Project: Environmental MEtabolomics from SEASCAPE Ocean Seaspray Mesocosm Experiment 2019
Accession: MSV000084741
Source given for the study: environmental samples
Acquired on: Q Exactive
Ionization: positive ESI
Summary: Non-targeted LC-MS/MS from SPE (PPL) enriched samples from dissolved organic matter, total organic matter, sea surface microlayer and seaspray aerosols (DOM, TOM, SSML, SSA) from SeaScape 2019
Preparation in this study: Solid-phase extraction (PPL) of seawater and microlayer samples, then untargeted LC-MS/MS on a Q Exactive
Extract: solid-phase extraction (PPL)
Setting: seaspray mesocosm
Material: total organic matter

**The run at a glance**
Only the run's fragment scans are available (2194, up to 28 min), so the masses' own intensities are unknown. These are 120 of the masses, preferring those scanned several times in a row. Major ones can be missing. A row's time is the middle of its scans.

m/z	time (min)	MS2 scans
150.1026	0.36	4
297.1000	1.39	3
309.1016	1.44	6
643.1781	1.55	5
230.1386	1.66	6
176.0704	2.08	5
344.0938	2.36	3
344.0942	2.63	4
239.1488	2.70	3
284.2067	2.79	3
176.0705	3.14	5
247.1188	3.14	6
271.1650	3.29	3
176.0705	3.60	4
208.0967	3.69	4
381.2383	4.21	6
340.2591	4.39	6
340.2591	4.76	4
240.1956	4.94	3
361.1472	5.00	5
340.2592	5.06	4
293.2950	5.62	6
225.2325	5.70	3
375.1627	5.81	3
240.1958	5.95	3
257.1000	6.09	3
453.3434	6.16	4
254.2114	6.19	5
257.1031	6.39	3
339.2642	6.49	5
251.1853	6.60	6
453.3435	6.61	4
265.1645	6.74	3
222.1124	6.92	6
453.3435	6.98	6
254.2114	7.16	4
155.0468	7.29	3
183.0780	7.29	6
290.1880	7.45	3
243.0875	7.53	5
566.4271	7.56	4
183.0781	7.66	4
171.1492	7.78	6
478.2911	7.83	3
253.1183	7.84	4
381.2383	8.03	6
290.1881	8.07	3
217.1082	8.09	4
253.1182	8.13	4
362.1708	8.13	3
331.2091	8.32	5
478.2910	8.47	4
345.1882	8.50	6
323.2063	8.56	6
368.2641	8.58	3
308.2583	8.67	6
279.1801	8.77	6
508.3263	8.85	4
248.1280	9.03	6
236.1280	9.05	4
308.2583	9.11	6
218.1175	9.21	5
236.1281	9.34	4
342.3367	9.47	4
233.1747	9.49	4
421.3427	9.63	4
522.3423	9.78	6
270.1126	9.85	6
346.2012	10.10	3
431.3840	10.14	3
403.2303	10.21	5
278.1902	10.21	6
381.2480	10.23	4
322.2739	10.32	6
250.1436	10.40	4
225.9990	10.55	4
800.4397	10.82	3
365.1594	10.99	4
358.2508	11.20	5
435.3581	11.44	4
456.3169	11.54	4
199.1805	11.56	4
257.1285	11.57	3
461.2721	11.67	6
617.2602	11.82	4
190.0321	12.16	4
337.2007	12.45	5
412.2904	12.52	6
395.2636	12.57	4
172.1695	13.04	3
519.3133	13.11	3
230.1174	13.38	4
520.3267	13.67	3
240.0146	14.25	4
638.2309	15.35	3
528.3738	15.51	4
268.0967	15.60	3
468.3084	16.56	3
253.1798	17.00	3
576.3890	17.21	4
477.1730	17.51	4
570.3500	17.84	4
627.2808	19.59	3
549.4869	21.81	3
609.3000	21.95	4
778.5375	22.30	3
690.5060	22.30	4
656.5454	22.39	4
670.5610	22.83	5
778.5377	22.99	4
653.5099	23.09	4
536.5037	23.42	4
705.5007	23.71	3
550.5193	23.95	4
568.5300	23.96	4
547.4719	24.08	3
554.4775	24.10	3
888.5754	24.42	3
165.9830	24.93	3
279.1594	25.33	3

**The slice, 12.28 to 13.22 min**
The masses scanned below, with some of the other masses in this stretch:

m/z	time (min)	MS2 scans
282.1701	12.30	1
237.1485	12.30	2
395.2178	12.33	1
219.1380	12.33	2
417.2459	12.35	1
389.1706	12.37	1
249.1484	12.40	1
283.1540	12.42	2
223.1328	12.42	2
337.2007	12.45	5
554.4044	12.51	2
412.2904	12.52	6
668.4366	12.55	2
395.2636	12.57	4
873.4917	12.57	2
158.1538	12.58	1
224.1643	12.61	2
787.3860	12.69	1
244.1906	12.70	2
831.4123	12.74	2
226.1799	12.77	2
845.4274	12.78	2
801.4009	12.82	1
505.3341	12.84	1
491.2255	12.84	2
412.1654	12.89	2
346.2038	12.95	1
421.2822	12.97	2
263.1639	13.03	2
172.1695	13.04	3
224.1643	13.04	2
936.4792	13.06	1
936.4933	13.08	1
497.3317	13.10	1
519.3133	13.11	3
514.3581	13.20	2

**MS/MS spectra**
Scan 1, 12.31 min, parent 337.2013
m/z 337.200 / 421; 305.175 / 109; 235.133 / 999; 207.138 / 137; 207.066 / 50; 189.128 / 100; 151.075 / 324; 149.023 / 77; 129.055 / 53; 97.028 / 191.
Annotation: Ion formula C19H29O5+; adduct and structure open. (p = 1.00).
Peak formulas, by exact mass: 97.028 = C5H5O2+ | 129.055 = C6H9O3+ | 149.023 = C8H5O3+ (loss of C11H24O2) | 151.075 = C9H11O2+ (loss of C10H18O3) | 189.128 = C13H17O+ (loss of C6H12O4) | 207.066 = C11H11O4+ (loss of C8H18O) | 207.138 = C13H19O2+ (loss of C6H10O3) | 235.133 = C14H19O3+ (loss of C5H10O2) | 305.175 = C18H25O4+ (loss of CH4O) | 337.200 = precursor

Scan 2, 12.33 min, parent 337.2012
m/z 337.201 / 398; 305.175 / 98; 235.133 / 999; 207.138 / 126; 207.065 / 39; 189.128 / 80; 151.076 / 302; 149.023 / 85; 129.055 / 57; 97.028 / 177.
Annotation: Ion formula C19H29O5+; adduct and structure open. (p = 1.00).
Peak formulas, by exact mass: 97.028 = C5H5O2+ | 129.055 = C6H9O3+ | 149.023 = C8H5O3+ (loss of C11H24O2) | 151.076 = C9H11O2+ (loss of C10H18O3) | 189.128 = C13H17O+ (loss of C6H12O4) | 207.138 = C13H19O2+ (loss of C6H10O3) | 235.133 = C14H19O3+ (loss of C5H10O2) | 305.175 = C18H25O4+ (loss of CH4O) | 337.201 = precursor

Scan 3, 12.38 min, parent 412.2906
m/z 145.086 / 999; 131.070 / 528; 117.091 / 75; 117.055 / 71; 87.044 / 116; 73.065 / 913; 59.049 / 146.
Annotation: Ion formula probably C19H42NO8+. (p = 0.81).
Peak formulas, by exact mass: 59.049 = C3H7O+ | 73.065 = C4H9O+ | 87.044 = C4H7O2+ | 117.055 = C5H9O3+ | 117.091 = C6H13O2+ | 131.070 = C6H11O3+ | 145.086 = C7H13O3+

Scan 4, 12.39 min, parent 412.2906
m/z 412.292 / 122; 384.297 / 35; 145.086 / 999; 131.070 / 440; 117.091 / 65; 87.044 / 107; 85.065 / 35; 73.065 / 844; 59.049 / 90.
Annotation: Ion formula probably C19H42NO8+. (p = 0.81).
Peak formulas, by exact mass: 59.049 = C3H7O+ | 73.065 = C4H9O+ | 87.044 = C4H7O2+ | 117.091 = C6H13O2+ | 131.070 = C6H11O3+ | 145.086 = C7H13O3+ | 412.292 = precursor

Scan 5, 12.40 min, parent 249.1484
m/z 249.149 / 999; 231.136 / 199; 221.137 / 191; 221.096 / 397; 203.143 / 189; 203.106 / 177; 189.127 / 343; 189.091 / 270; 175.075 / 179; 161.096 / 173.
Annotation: Ion formula C15H21O3+; adduct and structure open. (p = 1.00).
Peak formulas, by exact mass: 161.096 = C11H13O+ (loss of C4H8O2) | 175.075 = C11H11O2+ (loss of C4H10O) | 189.091 = C12H13O2+ (loss of C3H8O) | 189.127 = C13H17O+ (loss of C2H4O2) | 203.106 = C13H15O2+ (loss of C2H6O) | 203.143 = C14H19O+ (loss of CH2O2) | 249.149 = precursor

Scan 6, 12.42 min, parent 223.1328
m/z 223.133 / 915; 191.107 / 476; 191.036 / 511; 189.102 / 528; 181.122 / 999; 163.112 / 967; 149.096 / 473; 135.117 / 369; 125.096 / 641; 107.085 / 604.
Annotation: Ion formula C13H19O3+; adduct and structure open. (p = 0.99).
Peak formulas, by exact mass: 107.085 = C8H11+ (loss of C5H8O3) | 125.096 = C8H13O+ (loss of C5H6O2) | 135.117 = C10H15+ (loss of C3H4O3) | 149.096 = C10H13O+ (loss of C3H6O2) | 163.112 = C11H15O+ (loss of C2H4O2) | 181.122 = C11H17O2+ (loss of C2H2O) | 191.107 = C12H15O2+ (loss of CH4O) | 223.133 = precursor

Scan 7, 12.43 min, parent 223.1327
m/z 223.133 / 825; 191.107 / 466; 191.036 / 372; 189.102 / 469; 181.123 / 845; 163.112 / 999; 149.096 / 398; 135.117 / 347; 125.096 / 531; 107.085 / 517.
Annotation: Ion formula C13H19O3+; adduct and structure open. (p = 0.99).
Peak formulas, by exact mass: 107.085 = C8H11+ (loss of C5H8O3) | 125.096 = C8H13O+ (loss of C5H6O2) | 135.117 = C10H15+ (loss of C3H4O3) | 149.096 = C10H13O+ (loss of C3H6O2) | 163.112 = C11H15O+ (loss of C2H4O2) | 181.123 = C11H17O2+ (loss of C2H2O) | 191.107 = C12H15O2+ (loss of CH4O) | 223.133 = precursor

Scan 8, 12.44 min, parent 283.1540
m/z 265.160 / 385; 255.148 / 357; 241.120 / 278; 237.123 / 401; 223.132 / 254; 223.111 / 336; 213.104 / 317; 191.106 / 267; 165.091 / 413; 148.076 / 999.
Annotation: Ion formula C15H23O5+; adduct and structure open. A better scan would help confirm this.

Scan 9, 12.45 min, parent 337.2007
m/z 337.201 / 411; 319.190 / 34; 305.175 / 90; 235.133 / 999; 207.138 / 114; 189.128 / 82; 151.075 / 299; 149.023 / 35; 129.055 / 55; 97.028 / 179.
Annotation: Ion formula C19H29O5+; adduct and structure open. (p = 1.00).
Peak formulas, by exact mass: 97.028 = C5H5O2+ | 129.055 = C6H9O3+ | 151.075 = C9H11O2+ (loss of C10H18O3) | 189.128 = C13H17O+ (loss of C6H12O4) | 207.138 = C13H19O2+ (loss of C6H10O3) | 235.133 = C14H19O3+ (loss of C5H10O2) | 305.175 = C18H25O4+ (loss of CH4O) | 337.201 = precursor

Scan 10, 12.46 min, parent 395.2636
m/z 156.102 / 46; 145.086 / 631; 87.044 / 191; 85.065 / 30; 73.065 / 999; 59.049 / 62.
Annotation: Ion formula probably C19H39O8+. (p = 0.55).
Peak formulas, by exact mass: 59.049 = C3H7O+ | 73.065 = C4H9O+ | 87.044 = C4H7O2+ | 145.086 = C7H13O3+

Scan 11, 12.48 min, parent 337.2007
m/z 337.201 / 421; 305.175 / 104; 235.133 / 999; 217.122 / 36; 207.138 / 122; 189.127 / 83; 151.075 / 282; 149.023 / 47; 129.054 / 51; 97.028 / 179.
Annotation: Ion formula C19H29O5+; adduct and structure open. (p = 1.00).
Peak formulas, by exact mass: 97.028 = C5H5O2+ | 129.054 = C6H9O3+ | 149.023 = C8H5O3+ (loss of C11H24O2) | 151.075 = C9H11O2+ (loss of C10H18O3) | 189.127 = C13H17O+ (loss of C6H12O4) | 207.138 = C13H19O2+ (loss of C6H10O3) | 235.133 = C14H19O3+ (loss of C5H10O2) | 305.175 = C18H25O4+ (loss of CH4O) | 337.201 = precursor

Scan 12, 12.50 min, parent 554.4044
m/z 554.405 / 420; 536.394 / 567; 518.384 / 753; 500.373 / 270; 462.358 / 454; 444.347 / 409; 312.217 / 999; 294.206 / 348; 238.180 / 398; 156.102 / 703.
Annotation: Ion formula C31H56NO7+; adduct and structure open. (p = 0.91).
Peak formulas, by exact mass: 156.102 = C8H14NO2+ | 238.180 = C14H24NO2+ | 294.206 = C17H28NO3+ | 312.217 = C17H30NO4+ | 444.347 = C28H46NO3+ | 462.358 = C28H48NO4+ (loss of C3H8O3) | 500.373 = C31H50NO4+ (loss of 3 H2O) | 518.384 = C31H52NO5+ (loss of 2 H2O) | 536.394 = C31H54NO6+ (loss of H2O) | 554.405 = precursor

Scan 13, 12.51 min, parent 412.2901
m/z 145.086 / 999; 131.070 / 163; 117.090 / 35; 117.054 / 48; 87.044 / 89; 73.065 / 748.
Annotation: Ion formula probably C19H42NO8+. (p = 0.81).
Peak formulas, by exact mass: 73.065 = C4H9O+ | 87.044 = C4H7O2+ | 117.054 = C5H9O3+ | 131.070 = C6H11O3+ | 145.086 = C7H13O3+

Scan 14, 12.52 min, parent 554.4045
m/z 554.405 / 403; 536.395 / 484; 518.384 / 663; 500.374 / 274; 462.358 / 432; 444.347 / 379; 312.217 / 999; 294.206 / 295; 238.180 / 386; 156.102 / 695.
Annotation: Ion formula C31H56NO7+; adduct and structure open. (p = 0.91).
Peak formulas, by exact mass: 156.102 = C8H14NO2+ | 238.180 = C14H24NO2+ | 294.206 = C17H28NO3+ | 312.217 = C17H30NO4+ | 444.347 = C28H46NO3+ | 462.358 = C28H48NO4+ (loss of C3H8O3) | 500.374 = C31H50NO4+ (loss of 3 H2O) | 518.384 = C31H52NO5+ (loss of 2 H2O) | 536.395 = C31H54NO6+ (loss of H2O) | 554.405 = precursor

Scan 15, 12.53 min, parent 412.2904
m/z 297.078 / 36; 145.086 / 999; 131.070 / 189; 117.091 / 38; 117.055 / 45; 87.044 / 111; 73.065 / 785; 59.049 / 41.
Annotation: Ion formula probably C19H42NO8+. (p = 0.81).
Peak formulas, by exact mass: 59.049 = C3H7O+ | 73.065 = C4H9O+ | 87.044 = C4H7O2+ | 117.055 = C5H9O3+ | 131.070 = C6H11O3+ | 145.086 = C7H13O3+

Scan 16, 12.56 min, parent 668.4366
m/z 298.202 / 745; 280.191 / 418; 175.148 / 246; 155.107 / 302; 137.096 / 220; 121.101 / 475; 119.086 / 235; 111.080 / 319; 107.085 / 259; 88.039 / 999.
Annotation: Ion formula probably C36H62NO10+. (p = 0.85).
Peak formulas, by exact mass: 88.039 = C3H6NO2+ | 107.085 = C8H11+ | 111.080 = C7H11O+ | 119.086 = C9H11+ | 121.101 = C9H13+ | 137.096 = C9H13O+ | 155.107 = C9H15O2+ | 175.148 = C13H19+ | 280.191 = C16H26NO3+ | 298.202 = C16H28NO4+

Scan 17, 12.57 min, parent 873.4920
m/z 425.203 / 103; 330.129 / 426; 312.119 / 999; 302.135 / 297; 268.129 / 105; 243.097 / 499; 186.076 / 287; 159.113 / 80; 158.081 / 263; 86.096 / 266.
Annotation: Ion formula probably C39H69N8O14+. (p = 0.56).
Peak formulas, by exact mass: 86.096 = C5H12N+ | 158.081 = C7H12NO3+ | 159.113 = C7H15N2O2+ | 186.076 = C8H12NO4+ | 243.097 = C10H15N2O5+ | 268.129 = C12H18N3O4+ | 302.135 = C12H20N3O6+ | 312.119 = C13H18N3O6+ | 330.129 = C13H20N3O7+

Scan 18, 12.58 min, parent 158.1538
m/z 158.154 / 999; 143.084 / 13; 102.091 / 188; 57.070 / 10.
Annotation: Likely formula C9H19NO ([M+H]+, ion C9H20NO+). (p = 0.94).
Peak formulas, by exact mass: 57.070 = C4H9+ (loss of C5H11NO) | 102.091 = C5H12NO+ (loss of C4H8) | 158.154 = precursor
Candidates for C9H19NO [M+H]+, with the chance of each: N-tert-butyl-2,2-dimethylpropanamide, CC(C)(C)NC(=O)C(C)(C)C, p=11% | N,N-dibutylformamide, CCCCN(C=O)CCCC, p=4% | not listed, p=85%

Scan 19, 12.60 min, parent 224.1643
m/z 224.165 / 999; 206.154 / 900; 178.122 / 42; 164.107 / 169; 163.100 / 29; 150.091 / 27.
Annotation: Likely formula C13H21NO2 ([M+H]+, ion C13H22NO2+). (p = 0.86).
Peak formulas, by exact mass: 164.107 = C10H14NO+ (loss of C3H8O) | 178.122 = C11H16NO+ (loss of C2H6O) | 206.154 = C13H20NO+ (loss of H2O) | 224.165 = precursor

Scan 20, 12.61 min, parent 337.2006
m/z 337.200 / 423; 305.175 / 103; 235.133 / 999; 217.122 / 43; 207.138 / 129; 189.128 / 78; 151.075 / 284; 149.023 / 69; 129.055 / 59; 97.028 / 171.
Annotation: Ion formula C19H29O5+; adduct and structure open. (p = 1.00).
Peak formulas, by exact mass: 97.028 = C5H5O2+ | 129.055 = C6H9O3+ | 149.023 = C8H5O3+ (loss of C11H24O2) | 151.075 = C9H11O2+ (loss of C10H18O3) | 189.128 = C13H17O+ (loss of C6H12O4) | 207.138 = C13H19O2+ (loss of C6H10O3) | 217.122 = C14H17O2+ (loss of C5H12O3) | 235.133 = C14H19O3+ (loss of C5H10O2) | 305.175 = C18H25O4+ (loss of CH4O) | 337.200 = precursor

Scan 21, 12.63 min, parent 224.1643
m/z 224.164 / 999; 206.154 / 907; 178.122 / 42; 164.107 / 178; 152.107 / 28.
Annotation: Likely formula C13H21NO2 ([M+H]+, ion C13H22NO2+). (p = 0.86).
Peak formulas, by exact mass: 164.107 = C10H14NO+ (loss of C3H8O) | 178.122 = C11H16NO+ (loss of C2H6O) | 206.154 = C13H20NO+ (loss of H2O) | 224.164 = precursor

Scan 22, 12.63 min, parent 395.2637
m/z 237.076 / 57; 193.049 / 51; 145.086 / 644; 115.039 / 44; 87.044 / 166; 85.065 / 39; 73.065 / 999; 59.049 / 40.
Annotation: Ion formula probably C19H39O8+. (p = 0.55).
Peak formulas, by exact mass: 59.049 = C3H7O+ | 73.065 = C4H9O+ | 87.044 = C4H7O2+ | 115.039 = C5H7O3+ | 145.086 = C7H13O3+

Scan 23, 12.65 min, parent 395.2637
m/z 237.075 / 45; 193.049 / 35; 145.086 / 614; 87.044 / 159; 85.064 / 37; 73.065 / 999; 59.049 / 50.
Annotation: Ion formula probably C19H39O8+. (p = 0.55).
Peak formulas, by exact mass: 59.049 = C3H7O+ | 73.065 = C4H9O+ | 87.044 = C4H7O2+ | 145.086 = C7H13O3+

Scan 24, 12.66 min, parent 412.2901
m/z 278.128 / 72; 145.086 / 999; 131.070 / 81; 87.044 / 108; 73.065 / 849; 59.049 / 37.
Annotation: Likely formula C19H38O8 ([M+NH4]+, ion C19H42NO8+). (p = 0.96).
Peak formulas, by exact mass: 73.065 = C4H9O+ | 87.044 = C4H7O2+ | 131.070 = C6H11O3+ | 145.086 = C7H13O3+

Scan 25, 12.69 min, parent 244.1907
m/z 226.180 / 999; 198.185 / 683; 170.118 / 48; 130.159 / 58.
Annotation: Tentatively 5-(dibutylamino)-5-oxopentanoic acid, CCCCN(CCCC)C(=O)CCCC(=O)O (C13H25NO3, [M+H]+). (p = 0.52).
Peak formulas, by exact mass: 130.159 = C8H20N+ (loss of C5H6O3) | 170.118 = C9H16NO2+ (loss of C4H10O) | 198.185 = C12H24NO+ (loss of CH2O2) | 226.180 = C13H24NO2+ (loss of H2O)
Candidates for C13H25NO3 [M+H]+, with the chance of each: 5-(dibutylamino)-5-oxopentanoic acid, CCCCN(CCCC)C(=O)CCCC(=O)O, p=52% | 5-[bis(2-methylpropyl)amino]-5-oxopentanoic acid, CC(C)CN(CC(C)C)C(=O)CCCC(=O)O, p=5% | not listed, p=43%

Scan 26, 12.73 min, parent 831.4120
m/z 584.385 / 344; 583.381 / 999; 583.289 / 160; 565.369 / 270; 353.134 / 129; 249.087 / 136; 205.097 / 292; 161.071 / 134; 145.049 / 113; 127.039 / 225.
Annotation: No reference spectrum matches. No formula scored well. Low-mass fragments fit 145.049 C6H9O4+, 127.039 C6H7O3+.

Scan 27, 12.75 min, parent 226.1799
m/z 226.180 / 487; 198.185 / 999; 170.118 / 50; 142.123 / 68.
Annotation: Appears at about the same time as scan 25, and the two masses fit one molecule, C13H25NO3, as [M+H]+ there and [M+H-H2O]+ here. That would make the ion C13H24NO2+.
Peak formulas, by exact mass: 142.123 = C8H16NO+ (loss of C5H8O) | 170.118 = C9H16NO2+ (loss of C4H8) | 198.185 = C12H24NO+ (loss of CO) | 226.180 = precursor

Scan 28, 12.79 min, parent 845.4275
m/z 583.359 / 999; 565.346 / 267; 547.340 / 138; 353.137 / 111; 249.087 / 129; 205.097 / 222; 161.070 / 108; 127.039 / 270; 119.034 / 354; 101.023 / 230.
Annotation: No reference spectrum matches. No formula scored well. Low-mass fragments fit 127.039 C6H7O3+, 119.034 C4H7O4+, 101.023 C4H5O3+.

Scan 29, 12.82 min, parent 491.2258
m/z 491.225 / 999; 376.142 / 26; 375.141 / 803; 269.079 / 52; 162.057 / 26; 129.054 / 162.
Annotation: Ion formula probably C24H36NaO9+. (p = 0.89).
Peak formulas, by exact mass: 129.054 = C6H9O3+ | 269.079 = C14H14NaO4+ | 375.141 = C18H24NaO7+ (loss of C6H12O2) | 491.225 = precursor

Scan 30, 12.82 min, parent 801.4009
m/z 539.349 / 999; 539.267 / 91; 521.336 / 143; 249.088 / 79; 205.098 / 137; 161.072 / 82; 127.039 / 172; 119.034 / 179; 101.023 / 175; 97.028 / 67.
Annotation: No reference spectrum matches. No formula scored well. Low-mass fragments fit 127.039 C6H7O3+, 119.034 C4H7O4+, 101.023 C4H5O3+, 97.028 C5H5O2+.

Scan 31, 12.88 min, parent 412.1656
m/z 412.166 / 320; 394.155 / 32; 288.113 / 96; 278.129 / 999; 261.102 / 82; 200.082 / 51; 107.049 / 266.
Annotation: [M+H]+ of Coelenteramide (C25H21N3O3); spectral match. OC(Cc1ccc(O)cc1)=Nc1ncc(-c2ccc(O)cc2)nc1Cc1ccccc1.
Peak formulas, by exact mass: 107.049 = C7H7O+ hydroxybenzyl | 200.082 = C11H10N3O+ | 261.102 = C17H13N2O+ (*c1ncc(-c2ccc(O)cc2)nc1Cc1ccccc1) | 278.129 = C17H16N3O+ (loss of C8H6O2) | 288.113 = C18H14N3O+ (loss of C7H8O2) | 394.155 = C25H20N3O2+ (loss of H2O) | 412.166 = precursor

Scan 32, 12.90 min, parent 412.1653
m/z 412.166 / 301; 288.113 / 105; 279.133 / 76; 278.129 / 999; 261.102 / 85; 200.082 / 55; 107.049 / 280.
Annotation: [M+H]+, C25H21N3O3, OC(Cc1ccc(O)cc1)=Nc1ncc(-c2ccc(O)cc2)nc1Cc1ccccc1, Coelenteramide [level 2].
Peak formulas, by exact mass: 107.049 = C7H7O+ hydroxybenzyl | 200.082 = C11H10N3O+ | 261.102 = C17H13N2O+ (*c1ncc(-c2ccc(O)cc2)nc1Cc1ccccc1) | 278.129 = C17H16N3O+ (loss of C8H6O2) | 288.113 = C18H14N3O+ (loss of C7H8O2) | 412.166 = precursor

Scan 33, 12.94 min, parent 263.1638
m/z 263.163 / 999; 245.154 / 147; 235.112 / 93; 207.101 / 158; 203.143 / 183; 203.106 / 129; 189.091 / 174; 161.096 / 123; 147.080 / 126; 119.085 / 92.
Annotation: Ion formula C16H23O3+; adduct and structure open. (p = 1.00).
Peak formulas, by exact mass: 119.085 = C9H11+ (loss of C7H12O3) | 147.080 = C10H11O+ (loss of C6H12O2) | 161.096 = C11H13O+ (loss of C5H10O2) | 189.091 = C12H13O2+ (loss of C4H10O) | 203.106 = C13H15O2+ (loss of C3H8O) | 203.143 = C14H19O+ (loss of C2H4O2) | 207.101 = C12H15O3+ (loss of C4H8) | 245.154 = C16H21O2+ (loss of H2O) | 263.163 = precursor

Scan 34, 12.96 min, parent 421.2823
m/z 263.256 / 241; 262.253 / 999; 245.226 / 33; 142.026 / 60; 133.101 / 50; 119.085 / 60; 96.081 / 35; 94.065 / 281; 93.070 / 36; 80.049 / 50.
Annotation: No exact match. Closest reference: Sphingosyl PE (d18:1), CCCCCCCCCCCCCC=CC(O)C(N)COP(=O)([O-])OCC[NH3+] ([M+H]+ 423.2982), shifted by -2.0157 (-H2). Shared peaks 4, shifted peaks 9. Likely C20H41N2O5P, observed as [M+H]+. The scaffold is a hypothesis.
Peak formulas, by exact mass: 80.049 = C5H6N+ | 93.070 = C7H9+ | 94.065 = C6H8N+ | 96.081 = C6H10N+ | 119.085 = C9H11+ | 133.101 = C10H13+ | 142.026 = C2H9NO4P+ | 245.226 = C18H29+ | 262.253 = C18H32N+

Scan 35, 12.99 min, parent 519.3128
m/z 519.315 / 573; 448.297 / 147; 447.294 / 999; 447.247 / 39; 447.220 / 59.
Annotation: Likely formula C24H48O10 ([M+Na]+, ion C24H48NaO10+). (p = 0.85).
Peak formulas, by exact mass: 447.220 = C19H36NaO10+ (loss of C5H12) | 519.315 = precursor
Candidates for C24H48O10 [M+Na]+, with the chance of each: CC(O)COC(C)COC(C)COC(C)COC(C)COC(C)COC(C)COCCC(=O)O, p=22% | CC(O)COC(C)COC(C)COC(C)COC(C)COC(C)COC(C)COC(C)C(=O)O (in silico), p=4% | CCCCCCCOCCOCCOCCOCCOCCOCCOCCOCCC(=O)O, p=3% | CC(CO)OCC(C)OCC(C)OCC(C)OCC(C)OCC(C)OCC(C)OCCC(=O)O (in silico), p=3% | not listed, p=68%

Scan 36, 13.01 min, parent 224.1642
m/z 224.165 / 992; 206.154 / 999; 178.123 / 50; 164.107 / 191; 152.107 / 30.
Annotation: Likely formula C13H21NO2 ([M+H]+, ion C13H22NO2+). (p = 0.85).
Peak formulas, by exact mass: 164.107 = C10H14NO+ (loss of C3H8O) | 178.123 = C11H16NO+ (loss of C2H6O) | 206.154 = C13H20NO+ (loss of H2O) | 224.165 = precursor

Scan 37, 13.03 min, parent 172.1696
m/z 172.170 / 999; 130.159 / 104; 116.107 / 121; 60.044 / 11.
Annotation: Likely N,N-Dibutylacetamide, CCCCN(CCCC)C(C)=O (C10H21NO, [M+H]+). (p = 0.71).
Peak formulas, by exact mass: 60.044 = C2H6NO+ (loss of C8H16) | 116.107 = C6H14NO+ (*N(CCCC)C(C)=O) | 130.159 = C8H20N+ (loss of C2H2O) | 172.170 = precursor
Candidates for C10H21NO [M+H]+, with the chance of each: N,N-Dibutylacetamide, CCCCN(CCCC)C(C)=O, p=71% | not listed, p=29%

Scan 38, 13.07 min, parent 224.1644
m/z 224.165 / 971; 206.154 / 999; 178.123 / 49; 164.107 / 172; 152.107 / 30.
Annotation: Likely formula C13H21NO2 ([M+H]+, ion C13H22NO2+). (p = 0.85).
Peak formulas, by exact mass: 164.107 = C10H14NO+ (loss of C3H8O) | 178.123 = C11H16NO+ (loss of C2H6O) | 206.154 = C13H20NO+ (loss of H2O) | 224.165 = precursor

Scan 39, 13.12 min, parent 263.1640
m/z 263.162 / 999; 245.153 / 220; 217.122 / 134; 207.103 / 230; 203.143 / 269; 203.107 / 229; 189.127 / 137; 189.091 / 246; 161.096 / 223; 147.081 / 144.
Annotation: Likely formula C16H22O3 ([M+H]+, ion C16H23O3+). (p = 0.85).
Peak formulas, by exact mass: 147.081 = C10H11O+ (loss of C6H12O2) | 161.096 = C11H13O+ (loss of C5H10O2) | 189.091 = C12H13O2+ (loss of C4H10O) | 189.127 = C13H17O+ (loss of C3H6O2) | 203.107 = C13H15O2+ (loss of C3H8O) | 203.143 = C14H19O+ (loss of C2H4O2) | 217.122 = C14H17O2+ (loss of C2H6O) | 245.153 = C16H21O2+ (loss of H2O) | 263.162 = precursor

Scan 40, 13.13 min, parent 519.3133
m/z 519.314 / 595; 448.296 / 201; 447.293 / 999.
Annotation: Likely formula C24H48O10 ([M+Na]+, ion C24H48NaO10+). (p = 0.85).
Peak formulas, by exact mass: 447.293 = C21H44NaO8+ (loss of C3H4O2) | 519.314 = precursor
Candidates for C24H48O10 [M+Na]+, with the chance of each: CC(O)COC(C)COC(C)COC(C)COC(C)COC(C)COC(C)COCCC(=O)O, p=22% | CC(O)COC(C)COC(C)COC(C)COC(C)COC(C)COC(C)COC(C)C(=O)O (in silico), p=4% | CCCCCCCOCCOCCOCCOCCOCCOCCOCCOCCC(=O)O, p=3% | CC(CO)OCC(C)OCC(C)OCC(C)OCC(C)OCC(C)OCC(C)OCCC(=O)O (in silico), p=3% | not listed, p=68%

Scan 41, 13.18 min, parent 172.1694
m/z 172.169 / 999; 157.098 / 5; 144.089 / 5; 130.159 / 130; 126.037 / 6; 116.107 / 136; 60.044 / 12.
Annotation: Likely N,N-Dibutylacetamide, CCCCN(CCCC)C(C)=O (C10H21NO, [M+H]+). (p = 0.70).
Peak formulas, by exact mass: 60.044 = C2H6NO+ (loss of C8H16) | 116.107 = C6H14NO+ (*N(CCCC)C(C)=O) | 130.159 = C8H20N+ (loss of C2H2O) | 172.169 = precursor
Candidates for C10H21NO [M+H]+, with the chance of each: N,N-Dibutylacetamide, CCCCN(CCCC)C(C)=O, p=70% | not listed, p=30%

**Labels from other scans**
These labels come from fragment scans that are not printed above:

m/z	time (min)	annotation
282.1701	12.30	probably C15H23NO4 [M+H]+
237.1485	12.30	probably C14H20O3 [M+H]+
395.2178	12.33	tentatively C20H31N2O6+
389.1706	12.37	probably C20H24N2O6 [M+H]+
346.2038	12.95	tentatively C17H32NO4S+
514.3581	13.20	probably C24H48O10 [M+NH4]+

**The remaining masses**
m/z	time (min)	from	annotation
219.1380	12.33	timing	probably [M+H-H2O]+ of the molecule that gives 237.1485 (C14H20O3)
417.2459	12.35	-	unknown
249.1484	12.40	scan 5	C15H21O3+
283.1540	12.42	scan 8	probably C15H23O5+
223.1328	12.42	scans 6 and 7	C13H19O3+
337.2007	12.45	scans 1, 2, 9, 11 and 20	C19H29O5+
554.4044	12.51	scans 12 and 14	C31H56NO7+
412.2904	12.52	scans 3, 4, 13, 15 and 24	probably C19H38O8 [M+NH4]+
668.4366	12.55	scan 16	tentatively C36H62NO10+
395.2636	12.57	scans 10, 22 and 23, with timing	probably [M+H]+ of the molecule that gives 412.2904 (C19H38O8)
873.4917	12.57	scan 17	tentatively C39H69N8O14+
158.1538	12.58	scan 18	probably C9H19NO [M+H]+
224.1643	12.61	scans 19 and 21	probably C13H21NO2 [M+H]+
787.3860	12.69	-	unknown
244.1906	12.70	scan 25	tentatively 5-(dibutylamino)-5-oxopentanoic acid, C13H25NO3 [M+H]+
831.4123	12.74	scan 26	unknown
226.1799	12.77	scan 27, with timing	probably [M+H-H2O]+ of the molecule that gives 244.1906 (tentatively 5-(dibutylamino)-5-oxopentanoic acid)
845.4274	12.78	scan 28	unknown
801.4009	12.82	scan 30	unknown
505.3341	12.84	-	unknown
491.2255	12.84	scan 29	tentatively C24H36NaO9+
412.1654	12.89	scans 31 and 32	putatively Coelenteramide, C25H21N3O3 [M+H]+
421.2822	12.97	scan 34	probably C20H41N2O5P [M+H]+
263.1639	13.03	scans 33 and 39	probably C16H22O3 [M+H]+
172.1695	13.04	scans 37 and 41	likely N,N-Dibutylacetamide, C10H21NO [M+H]+, usually a lab contaminant
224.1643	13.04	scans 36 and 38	probably C13H21NO2 [M+H]+
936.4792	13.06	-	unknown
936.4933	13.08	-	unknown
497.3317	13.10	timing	probably [M+H]+ of the molecule that gives 519.3133 (C24H48O10)
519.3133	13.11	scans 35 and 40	probably C24H48O10 [M+Na]+

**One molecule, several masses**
- At 12.30 min, 2 masses probably come from one molecule, C14H20O3: 237.1485 [M+H]+ and 219.1380 [M+H-H2O]+.
- At 12.52 min, 2 masses probably come from one molecule, C19H38O8: 412.2904 [M+NH4]+ and 395.2636 [M+H]+.
- At 12.70 min, 2 masses probably come from one molecule, tentatively 5-(dibutylamino)-5-oxopentanoic acid (C13H25NO3): 244.1906 [M+H]+ and 226.1799 [M+H-H2O]+.
- At 13.11 min, 2 masses probably come from one molecule, C24H48O10: 519.3133 [M+Na]+ and 497.3317 [M+H]+.